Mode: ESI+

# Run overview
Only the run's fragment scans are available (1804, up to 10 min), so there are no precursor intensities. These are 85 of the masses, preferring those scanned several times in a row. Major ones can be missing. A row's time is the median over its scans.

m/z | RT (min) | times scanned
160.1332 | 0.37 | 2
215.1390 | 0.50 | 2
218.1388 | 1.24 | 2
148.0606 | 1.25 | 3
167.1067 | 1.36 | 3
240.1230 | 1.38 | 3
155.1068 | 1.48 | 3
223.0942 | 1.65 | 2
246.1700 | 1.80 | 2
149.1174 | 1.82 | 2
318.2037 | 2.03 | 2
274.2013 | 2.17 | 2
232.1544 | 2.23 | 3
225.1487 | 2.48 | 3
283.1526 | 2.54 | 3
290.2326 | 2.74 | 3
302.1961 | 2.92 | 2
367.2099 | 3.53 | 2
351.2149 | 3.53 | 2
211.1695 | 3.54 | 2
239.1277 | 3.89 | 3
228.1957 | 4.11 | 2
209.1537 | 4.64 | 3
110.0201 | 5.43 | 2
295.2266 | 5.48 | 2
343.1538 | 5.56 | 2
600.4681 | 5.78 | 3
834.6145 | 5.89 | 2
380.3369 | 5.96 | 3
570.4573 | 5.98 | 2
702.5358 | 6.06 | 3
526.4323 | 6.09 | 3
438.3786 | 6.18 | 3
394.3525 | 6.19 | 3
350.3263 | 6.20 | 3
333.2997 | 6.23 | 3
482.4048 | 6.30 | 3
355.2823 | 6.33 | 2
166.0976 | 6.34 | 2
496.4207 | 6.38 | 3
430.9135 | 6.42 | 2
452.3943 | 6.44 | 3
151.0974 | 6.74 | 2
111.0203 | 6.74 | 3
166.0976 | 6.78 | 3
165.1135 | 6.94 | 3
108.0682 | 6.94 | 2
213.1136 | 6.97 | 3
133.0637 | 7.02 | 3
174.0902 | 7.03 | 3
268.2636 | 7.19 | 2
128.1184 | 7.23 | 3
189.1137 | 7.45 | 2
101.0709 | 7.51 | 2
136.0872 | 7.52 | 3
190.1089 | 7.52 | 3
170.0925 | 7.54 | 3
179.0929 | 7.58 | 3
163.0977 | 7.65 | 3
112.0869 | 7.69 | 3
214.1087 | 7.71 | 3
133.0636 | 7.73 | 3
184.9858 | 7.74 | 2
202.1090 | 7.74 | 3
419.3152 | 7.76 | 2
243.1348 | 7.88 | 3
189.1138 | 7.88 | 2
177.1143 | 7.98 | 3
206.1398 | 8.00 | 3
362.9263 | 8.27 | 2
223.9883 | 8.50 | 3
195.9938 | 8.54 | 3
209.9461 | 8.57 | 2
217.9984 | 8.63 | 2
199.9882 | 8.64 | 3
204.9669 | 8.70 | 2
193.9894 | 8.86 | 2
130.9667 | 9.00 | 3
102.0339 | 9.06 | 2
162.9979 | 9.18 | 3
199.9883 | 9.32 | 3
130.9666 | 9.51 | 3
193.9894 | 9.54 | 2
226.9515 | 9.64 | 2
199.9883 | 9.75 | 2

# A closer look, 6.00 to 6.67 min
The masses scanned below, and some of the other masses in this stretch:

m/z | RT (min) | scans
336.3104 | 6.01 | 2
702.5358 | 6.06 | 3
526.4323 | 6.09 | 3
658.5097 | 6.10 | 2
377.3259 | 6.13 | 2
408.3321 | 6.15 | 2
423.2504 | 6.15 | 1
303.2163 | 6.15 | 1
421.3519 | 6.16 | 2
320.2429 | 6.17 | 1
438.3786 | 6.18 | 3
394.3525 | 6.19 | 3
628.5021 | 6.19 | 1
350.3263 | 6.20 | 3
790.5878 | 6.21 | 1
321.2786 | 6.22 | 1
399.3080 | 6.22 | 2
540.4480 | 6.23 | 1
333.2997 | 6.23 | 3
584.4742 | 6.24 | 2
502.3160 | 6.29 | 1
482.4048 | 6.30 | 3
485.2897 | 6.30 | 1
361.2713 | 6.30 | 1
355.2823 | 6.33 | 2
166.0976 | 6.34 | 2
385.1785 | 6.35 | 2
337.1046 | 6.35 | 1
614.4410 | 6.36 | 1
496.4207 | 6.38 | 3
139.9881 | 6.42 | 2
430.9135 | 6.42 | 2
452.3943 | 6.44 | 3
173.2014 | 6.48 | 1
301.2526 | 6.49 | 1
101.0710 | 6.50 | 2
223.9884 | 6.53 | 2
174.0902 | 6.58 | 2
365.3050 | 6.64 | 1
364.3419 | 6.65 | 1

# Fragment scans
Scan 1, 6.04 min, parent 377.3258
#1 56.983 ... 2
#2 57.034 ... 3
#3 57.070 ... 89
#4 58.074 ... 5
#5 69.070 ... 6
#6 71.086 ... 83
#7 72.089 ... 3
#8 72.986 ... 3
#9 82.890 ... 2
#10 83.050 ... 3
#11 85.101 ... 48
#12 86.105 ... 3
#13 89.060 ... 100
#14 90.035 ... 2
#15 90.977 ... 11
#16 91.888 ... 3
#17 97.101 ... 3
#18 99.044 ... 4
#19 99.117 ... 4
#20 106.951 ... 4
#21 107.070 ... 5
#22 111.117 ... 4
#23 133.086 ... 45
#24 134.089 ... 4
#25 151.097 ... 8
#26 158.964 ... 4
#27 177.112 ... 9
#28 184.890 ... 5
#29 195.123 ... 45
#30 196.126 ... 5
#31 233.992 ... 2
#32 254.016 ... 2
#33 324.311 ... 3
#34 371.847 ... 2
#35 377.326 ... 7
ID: Tentatively 2-[2-[2-(2-tridecoxyethoxy)ethoxy]ethoxy]ethanol, CCCCCCCCCCCCCOCCOCCOCCOCCO or a related isomer (C21H44O5, [M+H]+). (p = 0.57). Likely class: Organooxygen compounds.
Peak assignments: m/z 57.070 C4H9+; m/z 69.070 C5H9+; m/z 71.086 C5H11+; m/z 85.101 C6H13+; m/z 99.044 C5H7O2+; m/z 99.117 C7H15+; m/z 107.070 C4H11O3+; m/z 111.117 C8H15+; m/z 151.097 C6H15O4+; m/z 195.123 C8H19O5+ loss of C13H26; m/z 377.326 C21H45O5+ (precursor)

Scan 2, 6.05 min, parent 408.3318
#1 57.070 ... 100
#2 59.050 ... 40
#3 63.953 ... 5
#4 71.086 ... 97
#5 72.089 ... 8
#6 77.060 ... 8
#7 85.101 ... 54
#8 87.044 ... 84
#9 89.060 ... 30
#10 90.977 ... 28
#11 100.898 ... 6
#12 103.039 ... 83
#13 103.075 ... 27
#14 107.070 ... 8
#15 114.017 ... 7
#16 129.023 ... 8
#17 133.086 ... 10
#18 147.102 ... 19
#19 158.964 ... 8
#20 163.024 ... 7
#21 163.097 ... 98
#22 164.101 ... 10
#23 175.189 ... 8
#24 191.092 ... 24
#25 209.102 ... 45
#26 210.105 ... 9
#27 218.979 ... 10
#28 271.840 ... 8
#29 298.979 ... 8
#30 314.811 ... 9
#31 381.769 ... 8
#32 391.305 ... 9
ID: Ion C21H46NO6+, likely [M+NH4]+ of C21H42O6; structure open. (p = 0.98). Likely class: Carboxylic acids and derivatives.
Peak assignments: m/z 57.070 C4H9+; m/z 59.050 C3H7O+; m/z 71.086 C5H11+; m/z 77.060 C3H9O2+; m/z 85.101 C6H13+; m/z 87.044 C4H7O2+; m/z 103.039 C4H7O3+; m/z 103.075 C5H11O2+; m/z 107.070 C4H11O3+; m/z 147.102 C7H15O3+; m/z 163.097 C7H15O4+; m/z 191.092 C8H15O5+; m/z 209.102 C8H17O6+ loss of C13H29N; m/z 391.305 C21H43O6+ loss of NH3

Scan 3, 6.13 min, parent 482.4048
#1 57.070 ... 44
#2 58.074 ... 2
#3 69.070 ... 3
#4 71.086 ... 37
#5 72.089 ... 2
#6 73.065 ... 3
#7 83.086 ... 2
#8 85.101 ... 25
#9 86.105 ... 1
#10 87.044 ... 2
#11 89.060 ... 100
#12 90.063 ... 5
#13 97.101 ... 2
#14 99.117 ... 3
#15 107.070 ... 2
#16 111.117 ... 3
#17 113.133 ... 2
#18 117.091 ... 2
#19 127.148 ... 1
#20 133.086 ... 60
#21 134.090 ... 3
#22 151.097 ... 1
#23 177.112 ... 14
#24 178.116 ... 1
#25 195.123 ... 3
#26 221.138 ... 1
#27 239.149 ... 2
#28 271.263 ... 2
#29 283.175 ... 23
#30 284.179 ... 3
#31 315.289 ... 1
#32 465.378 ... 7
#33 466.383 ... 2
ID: Ion C25H56NO7+, likely [M+NH4]+ of C25H52O7; structure open. (p = 1.00). Likely class: Organooxygen compounds.
Peak assignments: m/z 57.070 C4H9+; m/z 71.086 C5H11+; m/z 85.101 C6H13+; m/z 283.175 C12H27O7+ loss of C13H29N; m/z 465.378 C25H53O7+ loss of NH3

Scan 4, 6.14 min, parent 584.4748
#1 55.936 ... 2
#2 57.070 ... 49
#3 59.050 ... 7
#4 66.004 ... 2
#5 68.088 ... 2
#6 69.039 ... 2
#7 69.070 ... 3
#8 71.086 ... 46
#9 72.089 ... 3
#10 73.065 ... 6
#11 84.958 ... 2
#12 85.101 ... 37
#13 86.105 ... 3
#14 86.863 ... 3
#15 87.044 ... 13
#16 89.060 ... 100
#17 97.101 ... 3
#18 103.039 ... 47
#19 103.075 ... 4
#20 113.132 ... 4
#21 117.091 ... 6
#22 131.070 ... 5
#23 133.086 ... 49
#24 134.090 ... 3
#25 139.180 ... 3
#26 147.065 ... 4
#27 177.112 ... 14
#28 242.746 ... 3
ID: Ion C30H66NO9+, likely [M+NH4]+ of C30H62O9; structure open. (p = 0.98). Likely class: Organooxygen compounds.
Peak assignments: m/z 57.070 C4H9+; m/z 59.050 C3H7O+; m/z 71.086 C5H11+; m/z 73.065 C4H9O+; m/z 85.101 C6H13+; m/z 87.044 C4H7O2+; m/z 89.060 C4H9O2+; m/z 103.039 C4H7O3+; m/z 117.091 C6H13O2+; m/z 131.070 C6H11O3+; m/z 133.086 C6H13O3+; m/z 147.065 C6H11O4+; m/z 177.112 C8H17O4+
Possible structures for C30H62O9 [M+NH4]+ (probability): CCCCCCCCCCCCCCOCCOCCOCCOCCOCCOCCOCCOCCO 50%; none of these 50%

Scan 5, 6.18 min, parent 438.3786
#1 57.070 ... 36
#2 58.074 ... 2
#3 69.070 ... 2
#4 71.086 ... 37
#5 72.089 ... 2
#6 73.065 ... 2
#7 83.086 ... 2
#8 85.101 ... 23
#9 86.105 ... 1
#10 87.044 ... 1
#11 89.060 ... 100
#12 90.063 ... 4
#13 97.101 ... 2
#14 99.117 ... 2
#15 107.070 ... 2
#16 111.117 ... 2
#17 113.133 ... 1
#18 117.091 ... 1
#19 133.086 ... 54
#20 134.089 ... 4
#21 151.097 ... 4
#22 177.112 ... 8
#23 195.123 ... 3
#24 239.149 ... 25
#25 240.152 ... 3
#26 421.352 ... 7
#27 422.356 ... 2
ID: Ion C23H52NO6+, likely [M+NH4]+ of C23H48O6; structure open. (p = 0.99). Likely class: Organooxygen compounds.
Peak assignments: m/z 57.070 C4H9+; m/z 71.086 C5H11+; m/z 85.101 C6H13+; m/z 151.097 C6H15O4+; m/z 239.149 C10H23O6+ loss of C13H29N; m/z 421.352 C23H49O6+ loss of NH3

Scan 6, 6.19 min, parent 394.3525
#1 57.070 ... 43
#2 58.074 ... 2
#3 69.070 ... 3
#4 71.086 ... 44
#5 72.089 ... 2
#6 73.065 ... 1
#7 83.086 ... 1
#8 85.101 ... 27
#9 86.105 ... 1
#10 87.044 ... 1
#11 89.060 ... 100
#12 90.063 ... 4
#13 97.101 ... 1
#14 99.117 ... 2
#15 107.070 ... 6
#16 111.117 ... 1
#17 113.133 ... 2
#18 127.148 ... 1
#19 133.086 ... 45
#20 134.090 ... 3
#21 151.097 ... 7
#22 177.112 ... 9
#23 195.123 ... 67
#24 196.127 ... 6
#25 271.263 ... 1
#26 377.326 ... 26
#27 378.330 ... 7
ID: Appears at about the same time as scan 1, and the two masses fit one molecule, C21H44O5, as [M+H]+ there and [M+NH4]+ here. So this ion is probably C21H48NO5+.
Peak assignments: m/z 57.070 C4H9+; m/z 71.086 C5H11+; m/z 85.101 C6H13+; m/z 107.070 C4H11O3+; m/z 151.097 C6H15O4+; m/z 195.123 C8H19O5+ loss of C13H29N; m/z 377.326 C21H45O5+ loss of NH3

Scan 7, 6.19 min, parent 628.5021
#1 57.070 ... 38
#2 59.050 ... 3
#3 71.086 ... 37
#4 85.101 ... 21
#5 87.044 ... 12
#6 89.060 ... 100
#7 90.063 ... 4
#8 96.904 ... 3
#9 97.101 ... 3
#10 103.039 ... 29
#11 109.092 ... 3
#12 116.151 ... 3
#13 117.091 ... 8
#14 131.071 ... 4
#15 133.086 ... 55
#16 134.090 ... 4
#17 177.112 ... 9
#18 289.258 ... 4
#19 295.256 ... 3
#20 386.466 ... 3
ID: Ion C32H70NO10+, likely [M+NH4]+ of C32H66O10; structure open. (p = 0.95). Likely class: Organooxygen compounds.
Peak assignments: m/z 57.070 C4H9+; m/z 71.086 C5H11+; m/z 85.101 C6H13+; m/z 87.044 C4H7O2+; m/z 89.060 C4H9O2+; m/z 103.039 C4H7O3+; m/z 117.091 C6H13O2+; m/z 131.071 C6H11O3+; m/z 133.086 C6H13O3+; m/z 177.112 C8H17O4+
Possible structures for C32H66O10 [M+NH4]+ (probability): CCCCCCCCCCCCCCOCCOCCOCCOCCOCCOCCOCCOCCOCCO 50%; none of these 50%

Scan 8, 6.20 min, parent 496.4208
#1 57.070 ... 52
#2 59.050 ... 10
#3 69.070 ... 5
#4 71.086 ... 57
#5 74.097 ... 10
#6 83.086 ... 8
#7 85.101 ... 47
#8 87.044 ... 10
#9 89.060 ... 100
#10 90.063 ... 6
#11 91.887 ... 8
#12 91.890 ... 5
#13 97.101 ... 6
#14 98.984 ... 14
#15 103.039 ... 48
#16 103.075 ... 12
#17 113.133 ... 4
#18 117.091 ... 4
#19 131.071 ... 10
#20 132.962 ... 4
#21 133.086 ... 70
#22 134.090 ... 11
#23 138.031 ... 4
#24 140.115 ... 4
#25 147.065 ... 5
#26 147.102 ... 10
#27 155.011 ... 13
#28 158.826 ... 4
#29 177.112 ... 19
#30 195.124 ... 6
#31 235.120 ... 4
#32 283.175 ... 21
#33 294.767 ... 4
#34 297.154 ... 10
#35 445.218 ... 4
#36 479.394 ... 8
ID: Ion C26H58NO7+, likely [M+NH4]+ of C26H54O7; structure open. (p = 0.97). Likely class: Organooxygen compounds.
Peak assignments: m/z 57.070 C4H9+; m/z 59.050 C3H7O+; m/z 69.070 C5H9+; m/z 71.086 C5H11+; m/z 83.086 C6H11+; m/z 85.101 C6H13+; m/z 87.044 C4H7O2+; m/z 97.101 C7H13+; m/z 103.039 C4H7O3+; m/z 103.075 C5H11O2+; m/z 131.071 C6H11O3+; m/z 147.065 C6H11O4+; m/z 147.102 C7H15O3+; m/z 195.124 C8H19O5+; m/z 283.175 C12H27O7+; m/z 479.394 C26H55O7+ loss of NH3
Possible structures for C26H54O7 [M+NH4]+ (probability): 3,6,9,12,15,18-Hexaoxadotriacontan-1-ol, CCCCCCCCCCCCCCOCCOCCOCCOCCOCCOCCO 48%; none of these 52%

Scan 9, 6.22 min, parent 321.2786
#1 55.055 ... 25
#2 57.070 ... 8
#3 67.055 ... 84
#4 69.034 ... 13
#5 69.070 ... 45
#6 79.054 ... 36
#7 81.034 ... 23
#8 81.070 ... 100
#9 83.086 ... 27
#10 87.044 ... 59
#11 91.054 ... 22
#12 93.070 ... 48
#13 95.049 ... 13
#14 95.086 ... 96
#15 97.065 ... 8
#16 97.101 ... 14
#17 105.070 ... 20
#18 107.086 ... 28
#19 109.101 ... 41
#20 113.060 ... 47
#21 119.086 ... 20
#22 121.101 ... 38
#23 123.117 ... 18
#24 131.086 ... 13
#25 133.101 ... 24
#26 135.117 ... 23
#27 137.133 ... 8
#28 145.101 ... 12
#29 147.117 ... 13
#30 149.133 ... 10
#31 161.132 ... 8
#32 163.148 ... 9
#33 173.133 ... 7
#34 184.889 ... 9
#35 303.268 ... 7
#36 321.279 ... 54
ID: The ion is C21H37O2+. (p = 1.00).
Peak assignments: m/z 55.055 C4H7+; m/z 57.070 C4H9+; m/z 67.055 C5H7+; m/z 69.034 C4H5O+; m/z 69.070 C5H9+; m/z 79.054 C6H7+; m/z 81.034 C5H5O+; m/z 81.070 C6H9+; m/z 83.086 C6H11+; m/z 87.044 C4H7O2+; m/z 91.054 C7H7+; m/z 93.070 C7H9+; m/z 95.049 C6H7O+; m/z 95.086 C7H11+; m/z 97.065 C6H9O+; m/z 97.101 C7H13+; m/z 105.070 C8H9+; m/z 107.086 C8H11+; m/z 109.101 C8H13+; m/z 113.060 C6H9O2+; m/z 119.086 C9H11+; m/z 121.101 C9H13+; m/z 123.117 C9H15+ loss of C12H22O2; m/z 131.086 C10H11+; m/z 133.101 C10H13+ loss of C11H24O2; m/z 135.117 C10H15+ loss of C11H22O2; m/z 137.133 C10H17+ loss of C11H20O2; m/z 145.101 C11H13+; m/z 147.117 C11H15+ loss of C10H22O2; m/z 149.133 C11H17+ loss of C10H20O2; m/z 161.132 C12H17+ loss of C9H20O2; m/z 163.148 C12H19+ loss of C9H18O2; m/z 173.133 C13H17+; m/z 303.268 C21H35O+ loss of H2O; m/z 321.279 C21H37O2+ (precursor)

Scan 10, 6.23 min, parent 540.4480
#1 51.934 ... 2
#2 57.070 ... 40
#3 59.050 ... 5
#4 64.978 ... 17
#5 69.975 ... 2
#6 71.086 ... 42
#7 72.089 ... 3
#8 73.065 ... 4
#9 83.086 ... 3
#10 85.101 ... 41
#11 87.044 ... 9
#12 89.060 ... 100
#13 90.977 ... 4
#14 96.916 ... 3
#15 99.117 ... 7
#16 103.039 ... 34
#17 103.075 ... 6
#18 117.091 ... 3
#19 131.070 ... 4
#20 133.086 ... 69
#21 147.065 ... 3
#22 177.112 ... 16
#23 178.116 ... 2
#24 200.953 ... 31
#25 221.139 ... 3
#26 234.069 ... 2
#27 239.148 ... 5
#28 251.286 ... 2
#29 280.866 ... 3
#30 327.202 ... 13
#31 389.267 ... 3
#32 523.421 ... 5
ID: Ion C28H62NO8+, likely [M+NH4]+ of C28H58O8; structure open. (p = 0.98). Likely class: Organooxygen compounds.
Peak assignments: m/z 57.070 C4H9+; m/z 59.050 C3H7O+; m/z 71.086 C5H11+; m/z 85.101 C6H13+; m/z 87.044 C4H7O2+; m/z 99.117 C7H15+; m/z 103.039 C4H7O3+; m/z 103.075 C5H11O2+; m/z 327.202 C14H31O8+; m/z 523.421 C28H59O8+ loss of NH3
Possible structures for C28H58O8 [M+NH4]+ (probability): CCCCCCCCCCCCCCOCCOCCOCCOCCOCCOCCOCCO 48%; none of these 52%

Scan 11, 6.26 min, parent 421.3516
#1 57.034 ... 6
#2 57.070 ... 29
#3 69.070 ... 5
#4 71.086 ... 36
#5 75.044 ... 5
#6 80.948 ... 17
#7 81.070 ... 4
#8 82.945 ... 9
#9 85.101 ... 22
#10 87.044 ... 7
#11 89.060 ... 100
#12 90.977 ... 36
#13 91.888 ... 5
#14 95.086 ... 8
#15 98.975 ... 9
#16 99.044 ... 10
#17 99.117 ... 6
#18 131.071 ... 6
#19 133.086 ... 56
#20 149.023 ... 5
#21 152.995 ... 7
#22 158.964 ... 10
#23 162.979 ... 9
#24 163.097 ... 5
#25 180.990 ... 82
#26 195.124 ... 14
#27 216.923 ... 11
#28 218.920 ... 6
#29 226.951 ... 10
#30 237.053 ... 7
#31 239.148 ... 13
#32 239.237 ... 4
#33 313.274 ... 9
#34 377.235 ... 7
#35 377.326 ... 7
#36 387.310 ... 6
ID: Elutes with scan 5, and the two masses fit one molecule, C23H48O6, as [M+NH4]+ there and [M+H]+ here. The ion is then C23H49O6+.
Peak assignments: m/z 57.034 C3H5O+; m/z 57.070 C4H9+; m/z 69.070 C5H9+; m/z 71.086 C5H11+; m/z 75.044 C3H7O2+; m/z 85.101 C6H13+; m/z 87.044 C4H7O2+; m/z 95.086 C7H11+; m/z 99.044 C5H7O2+; m/z 99.117 C7H15+; m/z 131.071 C6H11O3+; m/z 163.097 C7H15O4+; m/z 195.124 C8H19O5+; m/z 239.148 C10H23O6+ loss of C13H26; m/z 377.326 C21H45O5+ loss of C2H4O; m/z 387.310 C22H43O5+
Possible structures for C23H48O6 [M+H]+ (probability): 2-[2-[2-[2-(2-tridecoxyethoxy)ethoxy]ethoxy]ethoxy]ethanol, CCCCCCCCCCCCCOCCOCCOCCOCCOCCO 48%; none of these 52%

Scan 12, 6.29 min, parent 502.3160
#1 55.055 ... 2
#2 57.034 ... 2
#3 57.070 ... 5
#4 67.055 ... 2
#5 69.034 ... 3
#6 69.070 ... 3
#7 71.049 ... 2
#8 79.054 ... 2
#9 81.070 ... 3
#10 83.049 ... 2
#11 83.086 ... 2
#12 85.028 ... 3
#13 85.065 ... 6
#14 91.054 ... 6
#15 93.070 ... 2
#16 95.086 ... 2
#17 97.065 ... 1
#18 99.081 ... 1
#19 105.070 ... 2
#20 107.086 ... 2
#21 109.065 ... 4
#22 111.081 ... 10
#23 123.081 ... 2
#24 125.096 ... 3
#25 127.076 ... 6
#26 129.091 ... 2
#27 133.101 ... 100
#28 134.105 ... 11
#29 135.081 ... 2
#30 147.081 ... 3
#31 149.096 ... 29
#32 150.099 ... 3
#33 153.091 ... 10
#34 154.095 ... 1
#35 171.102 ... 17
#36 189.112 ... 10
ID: Level 3: C29H40O6 | [M+NH4]+ | CCCc1ccc(C2OC(C(O)CO)C3OC(c4ccc(CCC)cc4)OC(CCC)C3O2)cc1 or isomer. Class: Benzene and substituted derivatives.
Peak assignments: m/z 79.054 C6H7+; m/z 85.065 C5H9O+; m/z 91.054 C7H7+; m/z 105.070 C8H9+; m/z 109.065 C7H9O+; m/z 133.101 C10H13+; m/z 147.081 C10H11O+; m/z 149.096 C10H13O+; m/z 153.091 C9H13O2+; m/z 171.102 C9H15O3+; m/z 189.112 C9H17O4+

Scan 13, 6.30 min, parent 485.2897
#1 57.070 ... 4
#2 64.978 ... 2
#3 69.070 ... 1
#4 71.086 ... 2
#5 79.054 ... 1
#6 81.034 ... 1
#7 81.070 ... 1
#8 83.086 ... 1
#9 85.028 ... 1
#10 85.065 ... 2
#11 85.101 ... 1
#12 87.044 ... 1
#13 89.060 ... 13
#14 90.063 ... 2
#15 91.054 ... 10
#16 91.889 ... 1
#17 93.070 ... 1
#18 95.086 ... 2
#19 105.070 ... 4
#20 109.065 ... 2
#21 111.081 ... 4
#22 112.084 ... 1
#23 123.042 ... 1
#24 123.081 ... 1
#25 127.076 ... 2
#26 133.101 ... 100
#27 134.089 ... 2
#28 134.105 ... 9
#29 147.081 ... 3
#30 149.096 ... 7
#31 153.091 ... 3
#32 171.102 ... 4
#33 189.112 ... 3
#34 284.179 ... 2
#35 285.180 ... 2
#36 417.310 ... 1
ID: Appears at about the same time as scan 12, and together they fit one molecule, C29H40O6, as [M+NH4]+ there and [M+H]+ here. [M+H]+ of C29H40O6, probably CCCc1ccc(C2OC(C(O)CO)C3OC(c4ccc(CCC)cc4)OC(CCC)C3O2)cc1. (p = 0.73).
Peak assignments: m/z 57.070 C4H9+; m/z 91.054 C7H7+ benzyl/tropylium; m/z 105.070 C8H9+; m/z 133.101 C10H13+; m/z 149.096 C10H13O+; m/z 171.102 C9H15O3+
Possible structures for C29H40O6 [M+H]+ (probability): CCCc1ccc(C2OC(C(O)CO)C3OC(c4ccc(CCC)cc4)OC(CCC)C3O2)cc1 73%; none of these 27%

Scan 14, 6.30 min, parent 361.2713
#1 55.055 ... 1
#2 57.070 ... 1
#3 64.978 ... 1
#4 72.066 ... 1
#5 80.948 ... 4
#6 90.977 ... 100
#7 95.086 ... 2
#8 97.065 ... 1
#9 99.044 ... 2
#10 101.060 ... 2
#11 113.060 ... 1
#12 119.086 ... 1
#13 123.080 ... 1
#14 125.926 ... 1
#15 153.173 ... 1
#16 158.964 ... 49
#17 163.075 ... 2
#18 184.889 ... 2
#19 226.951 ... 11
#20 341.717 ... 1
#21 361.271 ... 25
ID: The ion is C21H38NaO3+. This ion alone may not settle the call. Much of the strong signal is not assigned to this ion.

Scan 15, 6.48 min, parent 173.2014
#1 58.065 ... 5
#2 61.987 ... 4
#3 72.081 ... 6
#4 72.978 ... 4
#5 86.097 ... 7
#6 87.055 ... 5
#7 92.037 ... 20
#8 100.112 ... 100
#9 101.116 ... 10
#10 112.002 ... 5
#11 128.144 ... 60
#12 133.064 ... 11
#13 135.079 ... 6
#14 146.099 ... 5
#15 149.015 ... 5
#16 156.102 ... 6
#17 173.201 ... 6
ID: Ion C10H25N2+, likely [M+H]+ of C10H24N2; structure open. (p = 0.97).
Peak assignments: m/z 58.065 C3H8N+ loss of C7H17N; m/z 72.081 C4H10N+ loss of C6H15N; m/z 86.097 C5H12N+ loss of C5H13N; m/z 100.112 C6H14N+ loss of C4H11N; m/z 128.144 C8H18N+ loss of C2H7N; m/z 173.201 C10H25N2+ (precursor)

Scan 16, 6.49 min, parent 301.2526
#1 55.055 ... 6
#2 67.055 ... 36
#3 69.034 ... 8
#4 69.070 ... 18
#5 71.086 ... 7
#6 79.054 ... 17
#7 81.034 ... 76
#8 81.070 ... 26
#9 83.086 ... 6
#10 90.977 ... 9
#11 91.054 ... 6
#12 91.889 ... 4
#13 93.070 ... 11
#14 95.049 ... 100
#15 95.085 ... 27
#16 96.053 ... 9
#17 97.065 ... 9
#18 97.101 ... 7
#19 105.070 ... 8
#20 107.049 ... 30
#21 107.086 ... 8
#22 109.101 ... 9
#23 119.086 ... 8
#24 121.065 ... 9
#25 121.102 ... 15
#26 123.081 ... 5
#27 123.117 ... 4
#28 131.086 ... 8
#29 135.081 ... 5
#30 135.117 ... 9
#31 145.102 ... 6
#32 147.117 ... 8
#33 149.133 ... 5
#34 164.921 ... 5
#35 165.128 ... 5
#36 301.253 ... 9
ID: The ion is C21H33O+. (p = 0.99).
Peak assignments: m/z 55.055 C4H7+; m/z 67.055 C5H7+; m/z 69.034 C4H5O+; m/z 69.070 C5H9+; m/z 71.086 C5H11+; m/z 79.054 C6H7+; m/z 81.034 C5H5O+; m/z 81.070 C6H9+; m/z 83.086 C6H11+; m/z 91.054 C7H7+; m/z 93.070 C7H9+; m/z 95.049 C6H7O+; m/z 95.085 C7H11+; m/z 97.065 C6H9O+; m/z 97.101 C7H13+; m/z 105.070 C8H9+ loss of C13H24O; m/z 107.049 C7H7O+ loss of C14H26; m/z 107.086 C8H11+ loss of C13H22O; m/z 109.101 C8H13+ loss of C13H20O; m/z 119.086 C9H11+ loss of C12H22O; m/z 121.065 C8H9O+ loss of C13H24; m/z 121.102 C9H13+ loss of C12H20O; m/z 123.081 C8H11O+ loss of C13H22; m/z 123.117 C9H15+ loss of C12H18O; m/z 131.086 C10H11+ loss of C11H22O; m/z 135.081 C9H11O+ loss of C12H22; m/z 135.117 C10H15+ loss of C11H18O; m/z 145.102 C11H13+ loss of C10H20O; m/z 147.117 C11H15+ loss of C10H18O; m/z 149.133 C11H17+ loss of C10H16O; m/z 165.128 C11H17O+ loss of C10H16; m/z 301.253 C21H33O+ (precursor)
Possible structures (probability): 2-[(1E,8Z,11Z)-heptadeca-1,8,11-trienyl]furan, CCCCCC=CCC=CCCCCCC=Cc1ccco1 as [M+H]+ 44%; 1,4-Epoxy-16-hydroxyheneicos-1,3,12,14-tetraene, CCCCCC(O)C=CC=CCCCCCCCc1ccco1 as [M+H-H2O]+ 9%; none of these 47%

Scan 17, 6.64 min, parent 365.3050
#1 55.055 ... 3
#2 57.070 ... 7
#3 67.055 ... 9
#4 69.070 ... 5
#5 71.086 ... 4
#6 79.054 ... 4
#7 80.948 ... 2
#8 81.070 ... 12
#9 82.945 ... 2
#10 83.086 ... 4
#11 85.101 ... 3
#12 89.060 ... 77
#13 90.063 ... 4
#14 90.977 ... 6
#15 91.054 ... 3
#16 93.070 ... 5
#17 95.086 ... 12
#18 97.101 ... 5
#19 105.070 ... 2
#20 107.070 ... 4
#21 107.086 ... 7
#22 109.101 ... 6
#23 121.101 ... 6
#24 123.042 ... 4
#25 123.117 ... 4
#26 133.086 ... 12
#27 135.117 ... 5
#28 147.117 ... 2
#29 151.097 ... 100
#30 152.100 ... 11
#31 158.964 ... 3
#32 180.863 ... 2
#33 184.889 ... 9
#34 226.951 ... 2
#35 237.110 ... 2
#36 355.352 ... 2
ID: The ion is C23H41O3+. (p = 0.99).
Peak assignments: m/z 57.070 C4H9+; m/z 67.055 C5H7+; m/z 69.070 C5H9+; m/z 79.054 C6H7+; m/z 81.070 C6H9+; m/z 83.086 C6H11+; m/z 93.070 C7H9+; m/z 95.086 C7H11+; m/z 97.101 C7H13+; m/z 107.070 C4H11O3+; m/z 107.086 C8H11+; m/z 109.101 C8H13+; m/z 121.101 C9H13+; m/z 135.117 C10H15+

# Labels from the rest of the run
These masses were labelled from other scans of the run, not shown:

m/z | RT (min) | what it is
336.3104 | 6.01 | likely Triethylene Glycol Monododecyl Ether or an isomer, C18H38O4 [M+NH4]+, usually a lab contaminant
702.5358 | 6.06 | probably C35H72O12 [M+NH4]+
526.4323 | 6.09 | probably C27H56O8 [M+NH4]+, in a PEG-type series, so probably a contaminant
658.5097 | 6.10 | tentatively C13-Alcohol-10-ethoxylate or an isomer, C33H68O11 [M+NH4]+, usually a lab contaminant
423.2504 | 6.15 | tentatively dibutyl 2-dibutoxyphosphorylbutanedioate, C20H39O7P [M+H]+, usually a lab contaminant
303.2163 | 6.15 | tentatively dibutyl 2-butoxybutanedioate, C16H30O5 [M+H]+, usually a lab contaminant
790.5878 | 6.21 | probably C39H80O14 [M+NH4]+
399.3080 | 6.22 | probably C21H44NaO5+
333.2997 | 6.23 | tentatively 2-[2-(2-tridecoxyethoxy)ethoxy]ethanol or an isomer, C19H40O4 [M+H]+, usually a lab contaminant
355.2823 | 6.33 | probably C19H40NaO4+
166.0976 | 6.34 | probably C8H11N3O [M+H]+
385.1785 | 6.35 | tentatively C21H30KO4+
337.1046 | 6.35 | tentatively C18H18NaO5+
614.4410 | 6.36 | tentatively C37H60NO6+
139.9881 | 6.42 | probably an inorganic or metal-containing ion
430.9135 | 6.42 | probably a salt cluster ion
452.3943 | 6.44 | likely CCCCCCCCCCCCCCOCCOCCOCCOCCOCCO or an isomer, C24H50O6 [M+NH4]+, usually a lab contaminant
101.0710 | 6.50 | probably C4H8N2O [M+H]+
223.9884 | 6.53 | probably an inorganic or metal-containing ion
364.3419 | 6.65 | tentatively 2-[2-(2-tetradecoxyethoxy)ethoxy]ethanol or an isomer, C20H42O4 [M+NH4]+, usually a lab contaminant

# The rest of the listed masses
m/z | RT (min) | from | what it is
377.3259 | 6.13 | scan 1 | tentatively 2-[2-[2-(2-tridecoxyethoxy)ethoxy]ethoxy]ethanol or an isomer, C21H44O5 [M+H]+, usually a lab contaminant
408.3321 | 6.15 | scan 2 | probably C21H42O6 [M+NH4]+
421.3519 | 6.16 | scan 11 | probably C23H48O6 [M+H]+
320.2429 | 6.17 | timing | probably [M+NH4]+ of the molecule that gives 303.2163 (tentatively dibutyl 2-butoxybutanedioate), usually a lab contaminant
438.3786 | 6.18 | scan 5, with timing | probably [M+NH4]+ of the molecule that gives 421.3519 (C23H48O6)
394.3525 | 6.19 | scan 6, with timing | probably [M+NH4]+ of the molecule that gives 377.3259 (C21H44O5), usually a lab contaminant
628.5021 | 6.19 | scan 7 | probably C32H66O10 [M+NH4]+, in a PEG-type series, so probably a contaminant
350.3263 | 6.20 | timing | probably [M+NH4]+ of the molecule that gives 333.2997 (tentatively 2-[2-(2-tridecoxyethoxy)ethoxy]ethanol or an isomer), usually a lab contaminant
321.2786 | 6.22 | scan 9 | C21H37O2+
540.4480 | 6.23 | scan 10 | probably C28H58O8 [M+NH4]+, in a PEG-type series, so probably a contaminant
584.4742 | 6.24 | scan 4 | probably C30H62O9 [M+NH4]+, in a PEG-type series, so probably a contaminant
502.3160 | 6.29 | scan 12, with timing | probably [M+NH4]+ of the molecule that gives 485.2897 (C29H40O6)
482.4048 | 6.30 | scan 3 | probably C25H52O7 [M+NH4]+, in a PEG-type series, so probably a contaminant
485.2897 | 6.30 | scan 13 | likely CCCc1ccc(C2OC(C(O)CO)C3OC(c4ccc(CCC)cc4)OC(CCC)C3O2)cc1, C29H40O6 [M+H]+
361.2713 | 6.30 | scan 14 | probably C21H38NaO3+ (the spectrum may be mixed)
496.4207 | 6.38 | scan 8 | probably C26H54O7 [M+NH4]+, in a PEG-type series, so probably a contaminant
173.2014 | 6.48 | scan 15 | probably C10H24N2 [M+H]+
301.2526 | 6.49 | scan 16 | C21H33O+
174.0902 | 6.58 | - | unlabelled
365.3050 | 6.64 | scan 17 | C23H41O3+

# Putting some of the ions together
- At 6.13 min, 2 masses probably come from one molecule, tentatively 2-[2-[2-(2-tridecoxyethoxy)ethoxy]ethoxy]ethanol or an isomer (C21H44O5), usually a lab contaminant: 377.3259 [M+H]+ and 394.3525 [M+NH4]+.
- At 6.15 min, 2 masses probably come from one molecule, tentatively dibutyl 2-butoxybutanedioate (C16H30O5), usually a lab contaminant: 303.2163 [M+H]+ and 320.2429 [M+NH4]+.
- At 6.16 min, 2 masses probably come from one molecule, C23H48O6: 421.3519 [M+H]+ and 438.3786 [M+NH4]+.
- At 6.23 min, 2 masses probably come from one molecule, tentatively 2-[2-(2-tridecoxyethoxy)ethoxy]ethanol or an isomer (C19H40O4), usually a lab contaminant: 333.2997 [M+H]+ and 350.3263 [M+NH4]+.
- At 6.30 min, 2 masses probably come from one molecule, likely CCCc1ccc(C2OC(C(O)CO)C3OC(c4ccc(CCC)cc4)OC(CCC)C3O2)cc1 (C29H40O6): 485.2897 [M+H]+ and 502.3160 [M+NH4]+.